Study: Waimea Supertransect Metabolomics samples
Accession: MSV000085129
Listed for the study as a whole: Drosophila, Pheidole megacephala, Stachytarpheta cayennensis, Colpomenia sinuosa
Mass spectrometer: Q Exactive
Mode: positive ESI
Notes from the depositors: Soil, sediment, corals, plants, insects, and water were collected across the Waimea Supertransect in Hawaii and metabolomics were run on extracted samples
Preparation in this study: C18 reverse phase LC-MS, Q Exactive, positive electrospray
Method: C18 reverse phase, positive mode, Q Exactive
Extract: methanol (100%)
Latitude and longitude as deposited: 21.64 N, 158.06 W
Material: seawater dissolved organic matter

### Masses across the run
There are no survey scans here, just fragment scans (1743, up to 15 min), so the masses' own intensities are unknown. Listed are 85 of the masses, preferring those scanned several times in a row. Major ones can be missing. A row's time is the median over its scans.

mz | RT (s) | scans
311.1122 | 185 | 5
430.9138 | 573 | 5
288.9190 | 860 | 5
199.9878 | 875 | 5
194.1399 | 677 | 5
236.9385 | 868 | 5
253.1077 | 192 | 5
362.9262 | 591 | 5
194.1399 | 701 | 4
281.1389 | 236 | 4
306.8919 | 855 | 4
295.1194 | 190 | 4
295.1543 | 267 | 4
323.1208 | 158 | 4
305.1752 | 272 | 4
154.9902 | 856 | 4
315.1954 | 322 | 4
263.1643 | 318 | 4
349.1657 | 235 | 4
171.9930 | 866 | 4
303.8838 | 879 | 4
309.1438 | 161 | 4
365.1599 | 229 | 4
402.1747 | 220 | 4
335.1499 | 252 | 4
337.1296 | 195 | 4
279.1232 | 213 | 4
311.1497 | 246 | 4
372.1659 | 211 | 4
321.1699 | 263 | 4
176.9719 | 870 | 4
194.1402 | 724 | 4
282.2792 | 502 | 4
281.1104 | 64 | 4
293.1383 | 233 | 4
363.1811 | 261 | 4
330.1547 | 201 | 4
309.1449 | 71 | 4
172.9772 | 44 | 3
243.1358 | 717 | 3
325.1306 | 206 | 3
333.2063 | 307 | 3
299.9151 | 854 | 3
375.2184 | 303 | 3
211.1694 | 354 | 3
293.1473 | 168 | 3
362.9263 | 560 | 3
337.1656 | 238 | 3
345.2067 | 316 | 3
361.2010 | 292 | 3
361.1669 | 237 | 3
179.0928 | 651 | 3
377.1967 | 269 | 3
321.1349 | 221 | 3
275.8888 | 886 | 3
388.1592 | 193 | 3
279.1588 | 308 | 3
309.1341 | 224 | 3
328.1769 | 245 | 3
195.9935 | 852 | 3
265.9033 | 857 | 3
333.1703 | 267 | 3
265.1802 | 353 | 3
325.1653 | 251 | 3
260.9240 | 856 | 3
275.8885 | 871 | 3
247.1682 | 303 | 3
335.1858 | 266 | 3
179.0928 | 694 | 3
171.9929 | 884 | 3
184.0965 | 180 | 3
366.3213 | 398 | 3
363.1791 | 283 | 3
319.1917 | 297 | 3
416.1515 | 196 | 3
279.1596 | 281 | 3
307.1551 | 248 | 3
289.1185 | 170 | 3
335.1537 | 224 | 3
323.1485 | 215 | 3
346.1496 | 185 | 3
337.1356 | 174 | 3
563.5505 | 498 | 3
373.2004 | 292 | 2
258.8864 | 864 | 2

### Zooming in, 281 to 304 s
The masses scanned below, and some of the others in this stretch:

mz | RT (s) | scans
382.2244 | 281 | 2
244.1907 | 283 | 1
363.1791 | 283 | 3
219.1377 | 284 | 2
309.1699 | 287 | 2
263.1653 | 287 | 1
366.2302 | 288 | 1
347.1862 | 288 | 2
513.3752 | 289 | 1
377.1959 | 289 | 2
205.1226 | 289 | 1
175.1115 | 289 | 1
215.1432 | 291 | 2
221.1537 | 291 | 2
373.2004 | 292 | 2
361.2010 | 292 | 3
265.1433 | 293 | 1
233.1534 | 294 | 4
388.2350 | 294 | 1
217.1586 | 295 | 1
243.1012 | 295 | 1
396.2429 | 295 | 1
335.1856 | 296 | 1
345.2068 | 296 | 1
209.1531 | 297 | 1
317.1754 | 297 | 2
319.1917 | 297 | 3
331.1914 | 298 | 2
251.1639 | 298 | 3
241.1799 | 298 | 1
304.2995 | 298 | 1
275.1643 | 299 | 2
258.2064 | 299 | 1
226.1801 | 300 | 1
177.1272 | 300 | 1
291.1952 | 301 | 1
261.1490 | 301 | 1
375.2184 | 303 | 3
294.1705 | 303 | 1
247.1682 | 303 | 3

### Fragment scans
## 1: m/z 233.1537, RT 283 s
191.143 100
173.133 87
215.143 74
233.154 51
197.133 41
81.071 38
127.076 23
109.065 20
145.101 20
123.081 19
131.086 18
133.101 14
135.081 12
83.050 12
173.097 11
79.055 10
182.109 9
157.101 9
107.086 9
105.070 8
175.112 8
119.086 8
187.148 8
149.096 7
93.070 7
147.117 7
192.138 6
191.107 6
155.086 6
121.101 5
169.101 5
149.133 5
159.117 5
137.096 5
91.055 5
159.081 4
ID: The ion is C15H21O2+.
Assigned peaks: m/z 79.055 C6H7+ | m/z 81.071 C6H9+ | m/z 83.050 C5H7O+ | m/z 91.055 C7H7+ | m/z 93.070 C7H9+ | m/z 105.070 C8H9+ | m/z 107.086 C8H11+ | m/z 109.065 C7H9O+ | m/z 119.086 C9H11+ | m/z 121.101 C9H13+ | m/z 123.081 C8H11O+ | m/z 127.076 C7H11O2+ | m/z 131.086 C10H11+ | m/z 133.101 C10H13+ | m/z 135.081 C9H11O+ loss of C6H10O | m/z 137.096 C9H13O+ loss of C6H8O | m/z 145.101 C11H13+ loss of C4H8O2 | m/z 147.117 C11H15+ loss of C4H6O2 | m/z 149.096 C10H13O+ loss of C5H8O | m/z 149.133 C11H17+ loss of C4H4O2 | m/z 155.086 C12H11+ | m/z 157.101 C12H13+ loss of C3H8O2 | m/z 159.081 C11H11O+ loss of C4H10O | m/z 159.117 C12H15+ loss of C3H6O2 | m/z 169.101 C13H13+ | m/z 173.097 C12H13O+ loss of C3H8O | m/z 173.133 C13H17+ loss of C2H4O2 | m/z 175.112 C12H15O+ loss of C3H6O | m/z 187.148 C14H19+ loss of CH2O2 | m/z 191.107 C12H15O2+ loss of C3H6 | m/z 191.143 C13H19O+ loss of C2H2O | m/z 197.133 C15H17+ loss of 2 H2O | m/z 215.143 C15H19O+ loss of H2O | m/z 233.154 precursor

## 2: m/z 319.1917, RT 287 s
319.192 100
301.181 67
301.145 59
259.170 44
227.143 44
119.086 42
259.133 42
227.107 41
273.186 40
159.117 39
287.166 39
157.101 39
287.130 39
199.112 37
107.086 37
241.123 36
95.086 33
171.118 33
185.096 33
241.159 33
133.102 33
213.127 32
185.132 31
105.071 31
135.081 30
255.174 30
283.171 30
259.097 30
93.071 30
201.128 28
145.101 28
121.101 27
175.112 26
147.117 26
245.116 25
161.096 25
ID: Tentative composition C19H27O4+.
Assigned peaks: m/z 93.071 C7H9+ | m/z 95.086 C7H11+ | m/z 105.071 C8H9+ | m/z 107.086 C8H11+ | m/z 119.086 C9H11+ | m/z 121.101 C9H13+ | m/z 133.102 C10H13+ | m/z 135.081 C9H11O+ | m/z 145.101 C11H13+ | m/z 147.117 C11H15+ | m/z 157.101 C12H13+ | m/z 159.117 C12H15+ | m/z 161.096 C11H13O+ | m/z 171.118 C13H15+ | m/z 175.112 C12H15O+ | m/z 185.096 C13H13O+ | m/z 185.132 C14H17+ | m/z 199.112 C14H15O+ | m/z 201.128 C14H17O+ | m/z 213.127 C15H17O+ | m/z 227.143 C16H19O+ loss of C3H8O3 | m/z 241.123 C16H17O2+ | m/z 241.159 C17H21O+ loss of C2H6O3 | m/z 255.174 C18H23O+ loss of CH2O2 + H2O | m/z 259.133 C16H19O3+ loss of C3H8O | m/z 259.170 C17H23O2+ loss of C2H4O2 | m/z 273.186 C18H25O2+ loss of CH2O2 | m/z 283.171 C19H23O2+ loss of 2 H2O | m/z 287.166 C18H23O3+ loss of CH4O | m/z 301.181 C19H25O3+ loss of H2O | m/z 319.192 precursor

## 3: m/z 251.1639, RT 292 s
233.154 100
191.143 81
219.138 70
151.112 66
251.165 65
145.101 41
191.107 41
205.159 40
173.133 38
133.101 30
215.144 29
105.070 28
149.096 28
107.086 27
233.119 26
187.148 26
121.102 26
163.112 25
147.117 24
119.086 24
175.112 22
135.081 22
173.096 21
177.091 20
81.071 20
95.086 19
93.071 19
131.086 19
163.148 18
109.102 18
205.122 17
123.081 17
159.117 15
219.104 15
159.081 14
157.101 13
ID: The ion is C15H23O3+. A better scan would help confirm this.
Assigned peaks: m/z 81.071 C6H9+ | m/z 93.071 C7H9+ | m/z 95.086 C7H11+ | m/z 105.070 C8H9+ | m/z 107.086 C8H11+ | m/z 109.102 C8H13+ | m/z 119.086 C9H11+ | m/z 121.102 C9H13+ | m/z 123.081 C8H11O+ | m/z 131.086 C10H11+ | m/z 133.101 C10H13+ | m/z 135.081 C9H11O+ | m/z 145.101 C11H13+ | m/z 147.117 C11H15+ | m/z 149.096 C10H13O+ | m/z 151.112 C10H15O+ | m/z 157.101 C12H13+ | m/z 159.117 C12H15+ loss of C3H8O3 | m/z 163.112 C11H15O+ loss of C4H8O2 | m/z 163.148 C12H19+ loss of C3H4O3 | m/z 173.096 C12H13O+ | m/z 173.133 C13H17+ loss of C2H6O3 | m/z 175.112 C12H15O+ loss of C3H8O2 | m/z 177.091 C11H13O2+ loss of C4H10O | m/z 187.148 C14H19+ loss of CH2O2 + H2O | m/z 191.107 C12H15O2+ loss of C3H8O | m/z 191.143 C13H19O+ loss of C2H4O2 | m/z 205.122 C13H17O2+ loss of C2H6O | m/z 205.159 C14H21O+ loss of CH2O2 | m/z 215.144 C15H19O+ loss of 2 H2O | m/z 219.138 C14H19O2+ loss of CH4O | m/z 233.154 C15H21O2+ loss of H2O | m/z 251.165 precursor

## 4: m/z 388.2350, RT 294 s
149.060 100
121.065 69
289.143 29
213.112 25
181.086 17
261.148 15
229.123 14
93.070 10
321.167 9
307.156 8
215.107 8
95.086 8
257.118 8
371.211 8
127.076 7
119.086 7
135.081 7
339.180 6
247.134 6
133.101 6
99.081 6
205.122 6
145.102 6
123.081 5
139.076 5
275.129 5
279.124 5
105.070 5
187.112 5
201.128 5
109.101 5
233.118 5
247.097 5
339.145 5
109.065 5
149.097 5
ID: Likely calcium adduct ion: CaC16H39NO5Na+.

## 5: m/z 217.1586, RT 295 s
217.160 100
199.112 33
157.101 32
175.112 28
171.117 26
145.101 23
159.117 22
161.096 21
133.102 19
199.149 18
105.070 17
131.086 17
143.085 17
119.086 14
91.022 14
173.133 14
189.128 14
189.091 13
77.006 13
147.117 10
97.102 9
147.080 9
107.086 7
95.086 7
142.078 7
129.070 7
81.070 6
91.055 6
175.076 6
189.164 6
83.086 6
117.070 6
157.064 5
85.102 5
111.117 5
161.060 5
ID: The ion is C15H21O+.
Assigned peaks: m/z 81.070 C6H9+ | m/z 83.086 C6H11+ | m/z 85.102 C6H13+ | m/z 91.055 C7H7+ | m/z 95.086 C7H11+ | m/z 97.102 C7H13+ | m/z 105.070 C8H9+ | m/z 107.086 C8H11+ | m/z 111.117 C8H15+ | m/z 117.070 C9H9+ | m/z 119.086 C9H11+ loss of C6H10O | m/z 129.070 C10H9+ loss of C5H12O | m/z 131.086 C10H11+ loss of C5H10O | m/z 133.102 C10H13+ loss of C5H8O | m/z 142.078 C11H10+• | m/z 143.085 C11H11+ loss of C4H10O | m/z 145.101 C11H13+ loss of C4H8O | m/z 147.080 C10H11O+ loss of C5H10 | m/z 147.117 C11H15+ loss of C4H6O | m/z 157.101 C12H13+ loss of C3H8O | m/z 159.117 C12H15+ loss of C3H6O | m/z 161.096 C11H13O+ loss of C4H8 | m/z 171.117 C13H15+ loss of C2H6O | m/z 173.133 C13H17+ loss of C2H4O | m/z 175.112 C12H15O+ loss of C3H6 | m/z 189.128 C13H17O+ loss of C2H4 | m/z 189.164 C14H21+ loss of CO | m/z 199.149 C15H19+ loss of H2O | m/z 217.160 precursor

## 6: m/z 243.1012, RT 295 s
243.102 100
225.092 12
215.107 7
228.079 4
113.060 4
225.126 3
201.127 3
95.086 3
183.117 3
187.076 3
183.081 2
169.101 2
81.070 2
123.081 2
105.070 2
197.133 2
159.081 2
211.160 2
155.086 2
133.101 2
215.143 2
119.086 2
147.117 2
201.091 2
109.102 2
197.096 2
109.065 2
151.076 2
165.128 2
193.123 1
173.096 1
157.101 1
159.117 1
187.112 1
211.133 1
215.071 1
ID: The ion is C15H15O3+.
Assigned peaks: m/z 81.070 C6H9+ | m/z 95.086 C7H11+ | m/z 105.070 C8H9+ | m/z 109.065 C7H9O+ | m/z 113.060 C6H9O2+ | m/z 119.086 C9H11+ | m/z 123.081 C8H11O+ | m/z 151.076 C9H11O2+ loss of C6H4O | m/z 155.086 C12H11+ loss of C3H4O3 | m/z 157.101 C12H13+ loss of C3H2O3 | m/z 159.081 C11H11O+ loss of C4H4O2 | m/z 159.117 C12H15+ loss of C3O3 | m/z 169.101 C13H13+ loss of C2H2O3 | m/z 173.096 C12H13O+ loss of C3H2O2 | m/z 183.081 C13H11O+ loss of C2H4O2 | m/z 187.076 C12H11O2+ loss of C3H4O | m/z 187.112 C13H15O+ loss of C2O2 | m/z 197.096 C14H13O+ loss of CH2O2 | m/z 201.091 C13H13O2+ loss of C2H2O | m/z 215.071 C13H11O3+ loss of C2H4 | m/z 215.107 C14H15O2+ loss of CO | m/z 225.092 C15H13O2+ loss of H2O | m/z 228.079 C14H12O3+• | m/z 243.102 precursor

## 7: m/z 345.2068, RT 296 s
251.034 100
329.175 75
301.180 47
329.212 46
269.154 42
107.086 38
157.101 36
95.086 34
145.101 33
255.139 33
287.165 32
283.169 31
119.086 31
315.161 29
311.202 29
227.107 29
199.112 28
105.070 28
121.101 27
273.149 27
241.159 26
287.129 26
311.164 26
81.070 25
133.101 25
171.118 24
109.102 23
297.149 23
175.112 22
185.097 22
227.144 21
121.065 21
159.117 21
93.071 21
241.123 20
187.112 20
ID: Tentative composition C21H29O4+.
Assigned peaks: m/z 81.070 C6H9+ | m/z 93.071 C7H9+ | m/z 95.086 C7H11+ | m/z 105.070 C8H9+ | m/z 107.086 C8H11+ | m/z 109.102 C8H13+ | m/z 119.086 C9H11+ | m/z 121.065 C8H9O+ | m/z 121.101 C9H13+ | m/z 133.101 C10H13+ | m/z 145.101 C11H13+ | m/z 157.101 C12H13+ | m/z 159.117 C12H15+ | m/z 171.118 C13H15+ | m/z 175.112 C12H15O+ | m/z 185.097 C13H13O+ | m/z 187.112 C13H15O+ | m/z 199.112 C14H15O+ | m/z 227.107 C15H15O2+ | m/z 227.144 C16H19O+ | m/z 241.123 C16H17O2+ | m/z 241.159 C17H21O+ | m/z 255.139 C17H19O2+ loss of C4H10O2 | m/z 269.154 C18H21O2+ loss of C3H8O2 | m/z 273.149 C17H21O3+ loss of C4H8O | m/z 283.169 C19H23O2+ loss of C2H6O2 | m/z 287.129 C17H19O4+ loss of C4H10 | m/z 287.165 C18H23O3+ loss of C3H6O | m/z 297.149 C19H21O3+ | m/z 301.180 C19H25O3+ loss of C2H4O | m/z 311.164 C20H23O3+ | m/z 315.161 C19H23O4+ loss of C2H6 | m/z 329.175 C20H25O4+ loss of CH4

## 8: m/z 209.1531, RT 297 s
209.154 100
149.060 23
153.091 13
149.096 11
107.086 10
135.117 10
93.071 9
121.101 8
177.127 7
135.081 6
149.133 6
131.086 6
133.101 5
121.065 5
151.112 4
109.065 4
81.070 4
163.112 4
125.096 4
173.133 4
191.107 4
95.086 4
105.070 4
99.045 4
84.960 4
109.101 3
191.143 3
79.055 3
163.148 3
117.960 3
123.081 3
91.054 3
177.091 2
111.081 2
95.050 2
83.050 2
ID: The ion is C13H21O2+.
Assigned peaks: m/z 79.055 C6H7+ | m/z 81.070 C6H9+ | m/z 83.050 C5H7O+ | m/z 91.054 C7H7+ | m/z 93.071 C7H9+ | m/z 95.050 C6H7O+ | m/z 95.086 C7H11+ | m/z 99.045 C5H7O2+ | m/z 105.070 C8H9+ | m/z 107.086 C8H11+ | m/z 109.065 C7H9O+ | m/z 109.101 C8H13+ | m/z 111.081 C7H11O+ loss of C6H10O | m/z 121.065 C8H9O+ loss of C5H12O | m/z 121.101 C9H13+ loss of C4H8O2 | m/z 123.081 C8H11O+ loss of C5H10O | m/z 125.096 C8H13O+ loss of C5H8O | m/z 131.086 C10H11+ | m/z 133.101 C10H13+ loss of C3H8O2 | m/z 135.081 C9H11O+ loss of C4H10O | m/z 135.117 C10H15+ loss of C3H6O2 | m/z 149.096 C10H13O+ loss of C3H8O | m/z 149.133 C11H17+ loss of C2H4O2 | m/z 151.112 C10H15O+ loss of C3H6O | m/z 153.091 C9H13O2+ loss of C4H8 | m/z 163.112 C11H15O+ loss of C2H6O | m/z 163.148 C12H19+ loss of CH2O2 | m/z 173.133 C13H17+ loss of 2 H2O | m/z 177.127 C12H17O+ loss of CH4O | m/z 191.143 C13H19O+ loss of H2O | m/z 209.154 precursor

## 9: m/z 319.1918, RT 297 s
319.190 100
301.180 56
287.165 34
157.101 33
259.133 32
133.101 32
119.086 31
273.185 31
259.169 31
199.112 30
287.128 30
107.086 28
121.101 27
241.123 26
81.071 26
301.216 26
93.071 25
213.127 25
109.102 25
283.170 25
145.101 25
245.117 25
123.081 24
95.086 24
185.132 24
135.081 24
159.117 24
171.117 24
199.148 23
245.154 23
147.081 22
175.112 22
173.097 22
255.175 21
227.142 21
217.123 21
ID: The ion is C19H27O4+.
Assigned peaks: m/z 81.071 C6H9+ | m/z 93.071 C7H9+ | m/z 95.086 C7H11+ | m/z 107.086 C8H11+ | m/z 109.102 C8H13+ | m/z 119.086 C9H11+ | m/z 121.101 C9H13+ | m/z 123.081 C8H11O+ | m/z 133.101 C10H13+ | m/z 135.081 C9H11O+ | m/z 145.101 C11H13+ | m/z 147.081 C10H11O+ | m/z 157.101 C12H13+ | m/z 159.117 C12H15+ | m/z 171.117 C13H15+ | m/z 173.097 C12H13O+ | m/z 175.112 C12H15O+ | m/z 185.132 C14H17+ | m/z 199.112 C14H15O+ | m/z 199.148 C15H19+ | m/z 213.127 C15H17O+ | m/z 217.123 C14H17O2+ | m/z 241.123 C16H17O2+ | m/z 245.117 C15H17O3+ loss of C4H10O | m/z 245.154 C16H21O2+ loss of C3H6O2 | m/z 255.175 C18H23O+ loss of CH2O2 + H2O | m/z 259.133 C16H19O3+ loss of C3H8O | m/z 259.169 C17H23O2+ loss of C2H4O2 | m/z 273.185 C18H25O2+ loss of CH2O2 | m/z 283.170 C19H23O2+ loss of 2 H2O | m/z 287.165 C18H23O3+ loss of CH4O | m/z 301.180 C19H25O3+ loss of H2O | m/z 319.190 precursor

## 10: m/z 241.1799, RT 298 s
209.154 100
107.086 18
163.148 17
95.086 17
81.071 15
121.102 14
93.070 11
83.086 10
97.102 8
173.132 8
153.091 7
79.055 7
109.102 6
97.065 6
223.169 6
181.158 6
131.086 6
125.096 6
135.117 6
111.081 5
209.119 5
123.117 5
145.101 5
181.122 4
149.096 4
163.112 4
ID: Likely formula C14H24O3 ([M+H]+, ion C14H25O3+).
Assigned peaks: m/z 79.055 C6H7+ | m/z 81.071 C6H9+ | m/z 83.086 C6H11+ | m/z 93.070 C7H9+ | m/z 95.086 C7H11+ | m/z 97.065 C6H9O+ | m/z 97.102 C7H13+ | m/z 107.086 C8H11+ | m/z 109.102 C8H13+ | m/z 111.081 C7H11O+ | m/z 121.102 C9H13+ | m/z 123.117 C9H15+ | m/z 125.096 C8H13O+ | m/z 131.086 C10H11+ | m/z 135.117 C10H15+ | m/z 145.101 C11H13+ | m/z 153.091 C9H13O2+ loss of C5H12O | m/z 163.112 C11H15O+ | m/z 163.148 C12H19+ loss of C2H6O3 | m/z 173.132 C13H17+ | m/z 181.122 C11H17O2+ loss of C3H8O | m/z 181.158 C12H21O+ loss of C2H4O2 | m/z 209.154 C13H21O2+ loss of CH4O | m/z 223.169 C14H23O2+ loss of H2O

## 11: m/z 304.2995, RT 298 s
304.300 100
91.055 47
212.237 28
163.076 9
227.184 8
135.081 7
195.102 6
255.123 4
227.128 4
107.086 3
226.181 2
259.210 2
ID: The ion is C21H38N+. Likely class: Benzene and substituted derivatives. A better scan would help confirm this.
Assigned peaks: m/z 91.055 C7H7+ | m/z 107.086 C8H11+ | m/z 212.237 C14H30N+ loss of C7H8 | m/z 304.300 precursor

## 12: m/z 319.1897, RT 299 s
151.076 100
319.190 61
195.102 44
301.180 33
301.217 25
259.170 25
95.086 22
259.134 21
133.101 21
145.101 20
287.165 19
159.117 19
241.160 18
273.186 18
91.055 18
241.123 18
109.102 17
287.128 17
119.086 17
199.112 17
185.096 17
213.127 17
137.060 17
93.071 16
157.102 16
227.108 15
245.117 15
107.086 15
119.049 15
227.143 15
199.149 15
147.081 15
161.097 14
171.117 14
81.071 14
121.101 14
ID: The ion is C19H27O4+.
Assigned peaks: m/z 81.071 C6H9+ | m/z 91.055 C7H7+ | m/z 93.071 C7H9+ | m/z 95.086 C7H11+ | m/z 107.086 C8H11+ | m/z 109.102 C8H13+ | m/z 119.049 C8H7O+ | m/z 119.086 C9H11+ | m/z 121.101 C9H13+ | m/z 133.101 C10H13+ | m/z 137.060 C8H9O2+ | m/z 145.101 C11H13+ | m/z 147.081 C10H11O+ | m/z 151.076 C9H11O2+ | m/z 157.102 C12H13+ | m/z 159.117 C12H15+ | m/z 161.097 C11H13O+ | m/z 171.117 C13H15+ | m/z 185.096 C13H13O+ | m/z 195.102 C11H15O3+ | m/z 199.112 C14H15O+ | m/z 199.149 C15H19+ | m/z 213.127 C15H17O+ | m/z 227.143 C16H19O+ loss of C3H8O3 | m/z 241.123 C16H17O2+ | m/z 241.160 C17H21O+ loss of C2H6O3 | m/z 245.117 C15H17O3+ loss of C4H10O | m/z 259.134 C16H19O3+ loss of C3H8O | m/z 259.170 C17H23O2+ loss of C2H4O2 | m/z 273.186 C18H25O2+ loss of CH2O2 | m/z 287.165 C18H23O3+ loss of CH4O | m/z 301.180 C19H25O3+ loss of H2O | m/z 319.190 precursor

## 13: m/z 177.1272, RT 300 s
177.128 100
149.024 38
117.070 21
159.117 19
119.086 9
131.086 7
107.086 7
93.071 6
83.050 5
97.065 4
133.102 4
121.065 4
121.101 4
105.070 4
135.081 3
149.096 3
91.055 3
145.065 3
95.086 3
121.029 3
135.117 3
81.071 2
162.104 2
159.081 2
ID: The ion is C12H17O+.
Assigned peaks: m/z 81.071 C6H9+ loss of C6H8O | m/z 83.050 C5H7O+ loss of C7H10 | m/z 91.055 C7H7+ loss of C5H10O | m/z 93.071 C7H9+ loss of C5H8O | m/z 95.086 C7H11+ loss of C5H6O | m/z 97.065 C6H9O+ loss of C6H8 | m/z 105.070 C8H9+ loss of C4H8O | m/z 107.086 C8H11+ loss of C4H6O | m/z 117.070 C9H9+ loss of C3H8O | m/z 119.086 C9H11+ loss of C3H6O | m/z 121.065 C8H9O+ loss of C4H8 | m/z 121.101 C9H13+ loss of C3H4O | m/z 131.086 C10H11+ loss of C2H6O | m/z 133.102 C10H13+ loss of C2H4O | m/z 135.081 C9H11O+ loss of C3H6 | m/z 135.117 C10H15+ loss of C2H2O | m/z 149.096 C10H13O+ loss of C2H4 | m/z 159.117 C12H15+ loss of H2O | m/z 177.128 precursor

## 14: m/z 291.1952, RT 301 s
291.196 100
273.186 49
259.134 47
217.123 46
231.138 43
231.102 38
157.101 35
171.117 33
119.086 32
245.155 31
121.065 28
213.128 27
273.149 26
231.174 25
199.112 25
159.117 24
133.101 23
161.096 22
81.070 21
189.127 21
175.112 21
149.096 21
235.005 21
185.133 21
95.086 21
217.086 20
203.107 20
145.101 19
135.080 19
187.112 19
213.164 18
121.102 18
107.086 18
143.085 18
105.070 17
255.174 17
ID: The ion is C18H27O3+.
Assigned peaks: m/z 81.070 C6H9+ | m/z 95.086 C7H11+ | m/z 105.070 C8H9+ | m/z 107.086 C8H11+ | m/z 119.086 C9H11+ | m/z 121.065 C8H9O+ | m/z 121.102 C9H13+ | m/z 133.101 C10H13+ | m/z 135.080 C9H11O+ | m/z 143.085 C11H11+ | m/z 145.101 C11H13+ | m/z 149.096 C10H13O+ | m/z 157.101 C12H13+ | m/z 159.117 C12H15+ | m/z 161.096 C11H13O+ | m/z 171.117 C13H15+ | m/z 175.112 C12H15O+ | m/z 185.133 C14H17+ | m/z 187.112 C13H15O+ | m/z 189.127 C13H17O+ | m/z 203.107 C13H15O2+ loss of C5H12O | m/z 213.128 C15H17O+ | m/z 213.164 C16H21+ loss of C2H6O3 | m/z 217.123 C14H17O2+ loss of C4H10O | m/z 231.138 C15H19O2+ loss of C3H8O | m/z 231.174 C16H23O+ loss of C2H4O2 | m/z 245.155 C16H21O2+ loss of C2H6O | m/z 255.174 C18H23O+ loss of 2 H2O | m/z 273.186 C18H25O2+ loss of H2O | m/z 291.196 precursor

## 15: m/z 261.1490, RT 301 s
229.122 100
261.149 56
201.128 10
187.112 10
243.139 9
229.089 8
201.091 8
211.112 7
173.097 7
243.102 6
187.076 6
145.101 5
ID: The ion is C16H21O3+.
Assigned peaks: m/z 145.101 C11H13+ | m/z 173.097 C12H13O+ loss of C4H8O2 | m/z 187.076 C12H11O2+ loss of C4H10O | m/z 187.112 C13H15O+ loss of C3H6O2 | m/z 201.091 C13H13O2+ loss of C3H8O | m/z 201.128 C14H17O+ loss of C2H4O2 | m/z 211.112 C15H15O+ | m/z 229.122 C15H17O2+ loss of CH4O | m/z 243.139 C16H19O2+ loss of H2O | m/z 261.149 precursor

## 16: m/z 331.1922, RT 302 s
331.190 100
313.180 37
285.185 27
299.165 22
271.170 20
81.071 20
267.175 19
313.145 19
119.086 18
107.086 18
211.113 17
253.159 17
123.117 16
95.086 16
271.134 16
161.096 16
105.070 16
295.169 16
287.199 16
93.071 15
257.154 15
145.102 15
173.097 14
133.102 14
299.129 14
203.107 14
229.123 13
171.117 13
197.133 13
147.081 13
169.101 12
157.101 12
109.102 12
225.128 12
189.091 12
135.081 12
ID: Tentative composition C20H27O4+.
Assigned peaks: m/z 81.071 C6H9+ | m/z 93.071 C7H9+ | m/z 95.086 C7H11+ | m/z 105.070 C8H9+ | m/z 107.086 C8H11+ | m/z 109.102 C8H13+ | m/z 119.086 C9H11+ | m/z 123.117 C9H15+ | m/z 133.102 C10H13+ | m/z 135.081 C9H11O+ | m/z 145.102 C11H13+ | m/z 147.081 C10H11O+ | m/z 157.101 C12H13+ | m/z 161.096 C11H13O+ | m/z 169.101 C13H13+ | m/z 171.117 C13H15+ | m/z 173.097 C12H13O+ | m/z 189.091 C12H13O2+ | m/z 197.133 C15H17+ | m/z 203.107 C13H15O2+ | m/z 211.113 C15H15O+ | m/z 225.128 C16H17O+ | m/z 229.123 C15H17O2+ | m/z 253.159 C18H21O+ loss of C2H6O3 | m/z 257.154 C17H21O2+ loss of C3H6O2 | m/z 267.175 C19H23O+ loss of CH2O2 + H2O | m/z 271.134 C17H19O3+ loss of C3H8O | m/z 271.170 C18H23O2+ loss of C2H4O2 | m/z 285.185 C19H25O2+ loss of CH2O2 | m/z 295.169 C20H23O2+ loss of 2 H2O | m/z 299.165 C19H23O3+ loss of CH4O | m/z 313.180 C20H25O3+ loss of H2O | m/z 331.190 precursor

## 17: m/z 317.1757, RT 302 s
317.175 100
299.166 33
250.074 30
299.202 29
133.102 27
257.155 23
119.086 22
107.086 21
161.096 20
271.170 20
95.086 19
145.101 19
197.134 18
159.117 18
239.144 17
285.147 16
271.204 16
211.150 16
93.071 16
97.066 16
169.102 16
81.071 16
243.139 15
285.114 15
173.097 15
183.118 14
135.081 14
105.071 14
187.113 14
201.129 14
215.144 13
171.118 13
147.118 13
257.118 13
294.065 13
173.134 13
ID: The ion is C19H25O4+.
Assigned peaks: m/z 81.071 C6H9+ | m/z 93.071 C7H9+ | m/z 95.086 C7H11+ | m/z 97.066 C6H9O+ | m/z 105.071 C8H9+ | m/z 107.086 C8H11+ | m/z 119.086 C9H11+ | m/z 133.102 C10H13+ | m/z 135.081 C9H11O+ | m/z 145.101 C11H13+ | m/z 147.118 C11H15+ | m/z 159.117 C12H15+ | m/z 161.096 C11H13O+ | m/z 169.102 C13H13+ | m/z 171.118 C13H15+ | m/z 173.097 C12H13O+ | m/z 173.134 C13H17+ | m/z 183.118 C14H15+ | m/z 187.113 C13H15O+ | m/z 197.134 C15H17+ | m/z 201.129 C14H17O+ | m/z 211.150 C16H19+ | m/z 215.144 C15H19O+ | m/z 239.144 C17H19O+ loss of C2H6O3 | m/z 243.139 C16H19O2+ loss of C3H6O2 | m/z 257.118 C16H17O3+ loss of C3H8O | m/z 257.155 C17H21O2+ loss of C2H4O2 | m/z 271.170 C18H23O2+ loss of CH2O2 | m/z 299.166 C19H23O3+ loss of H2O | m/z 317.175 precursor

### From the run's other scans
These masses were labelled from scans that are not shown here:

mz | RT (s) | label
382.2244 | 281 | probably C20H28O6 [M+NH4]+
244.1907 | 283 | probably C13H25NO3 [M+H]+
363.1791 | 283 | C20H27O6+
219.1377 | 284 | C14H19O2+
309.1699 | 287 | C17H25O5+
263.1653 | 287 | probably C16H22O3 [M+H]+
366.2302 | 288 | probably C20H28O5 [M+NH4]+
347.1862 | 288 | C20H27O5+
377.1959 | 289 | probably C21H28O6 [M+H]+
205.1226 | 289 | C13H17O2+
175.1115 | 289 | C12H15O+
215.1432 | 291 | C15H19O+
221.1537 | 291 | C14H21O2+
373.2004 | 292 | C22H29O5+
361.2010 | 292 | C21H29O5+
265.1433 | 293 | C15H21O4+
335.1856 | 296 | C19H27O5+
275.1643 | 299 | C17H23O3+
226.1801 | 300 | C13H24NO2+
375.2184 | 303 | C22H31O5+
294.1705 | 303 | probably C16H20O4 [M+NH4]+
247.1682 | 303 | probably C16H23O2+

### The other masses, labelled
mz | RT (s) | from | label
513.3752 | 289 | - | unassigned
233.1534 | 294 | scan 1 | C15H21O2+
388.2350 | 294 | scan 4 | probably a calcium adduct ion
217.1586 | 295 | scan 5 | C15H21O+
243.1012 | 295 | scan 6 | C15H15O3+
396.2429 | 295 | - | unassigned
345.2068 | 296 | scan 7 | tentatively C21H29O4+
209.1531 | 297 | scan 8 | C13H21O2+
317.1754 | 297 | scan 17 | C19H25O4+
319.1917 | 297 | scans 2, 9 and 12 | tentatively C19H27O4+
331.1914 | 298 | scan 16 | tentatively C20H27O4+
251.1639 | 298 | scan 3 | probably C15H23O3+
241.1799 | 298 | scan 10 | probably C14H24O3 [M+H]+
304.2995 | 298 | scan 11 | probably C21H38N+
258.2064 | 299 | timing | probably [M+NH4]+ of the molecule that gives 241.1799 (C14H24O3)
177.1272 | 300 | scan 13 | C12H17O+
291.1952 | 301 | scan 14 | C18H27O3+
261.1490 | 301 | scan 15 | C16H21O3+

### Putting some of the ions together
- At 298 s, 2 masses probably come from one molecule, C14H24O3: 241.1799 [M+H]+ and 258.2064 [M+NH4]+.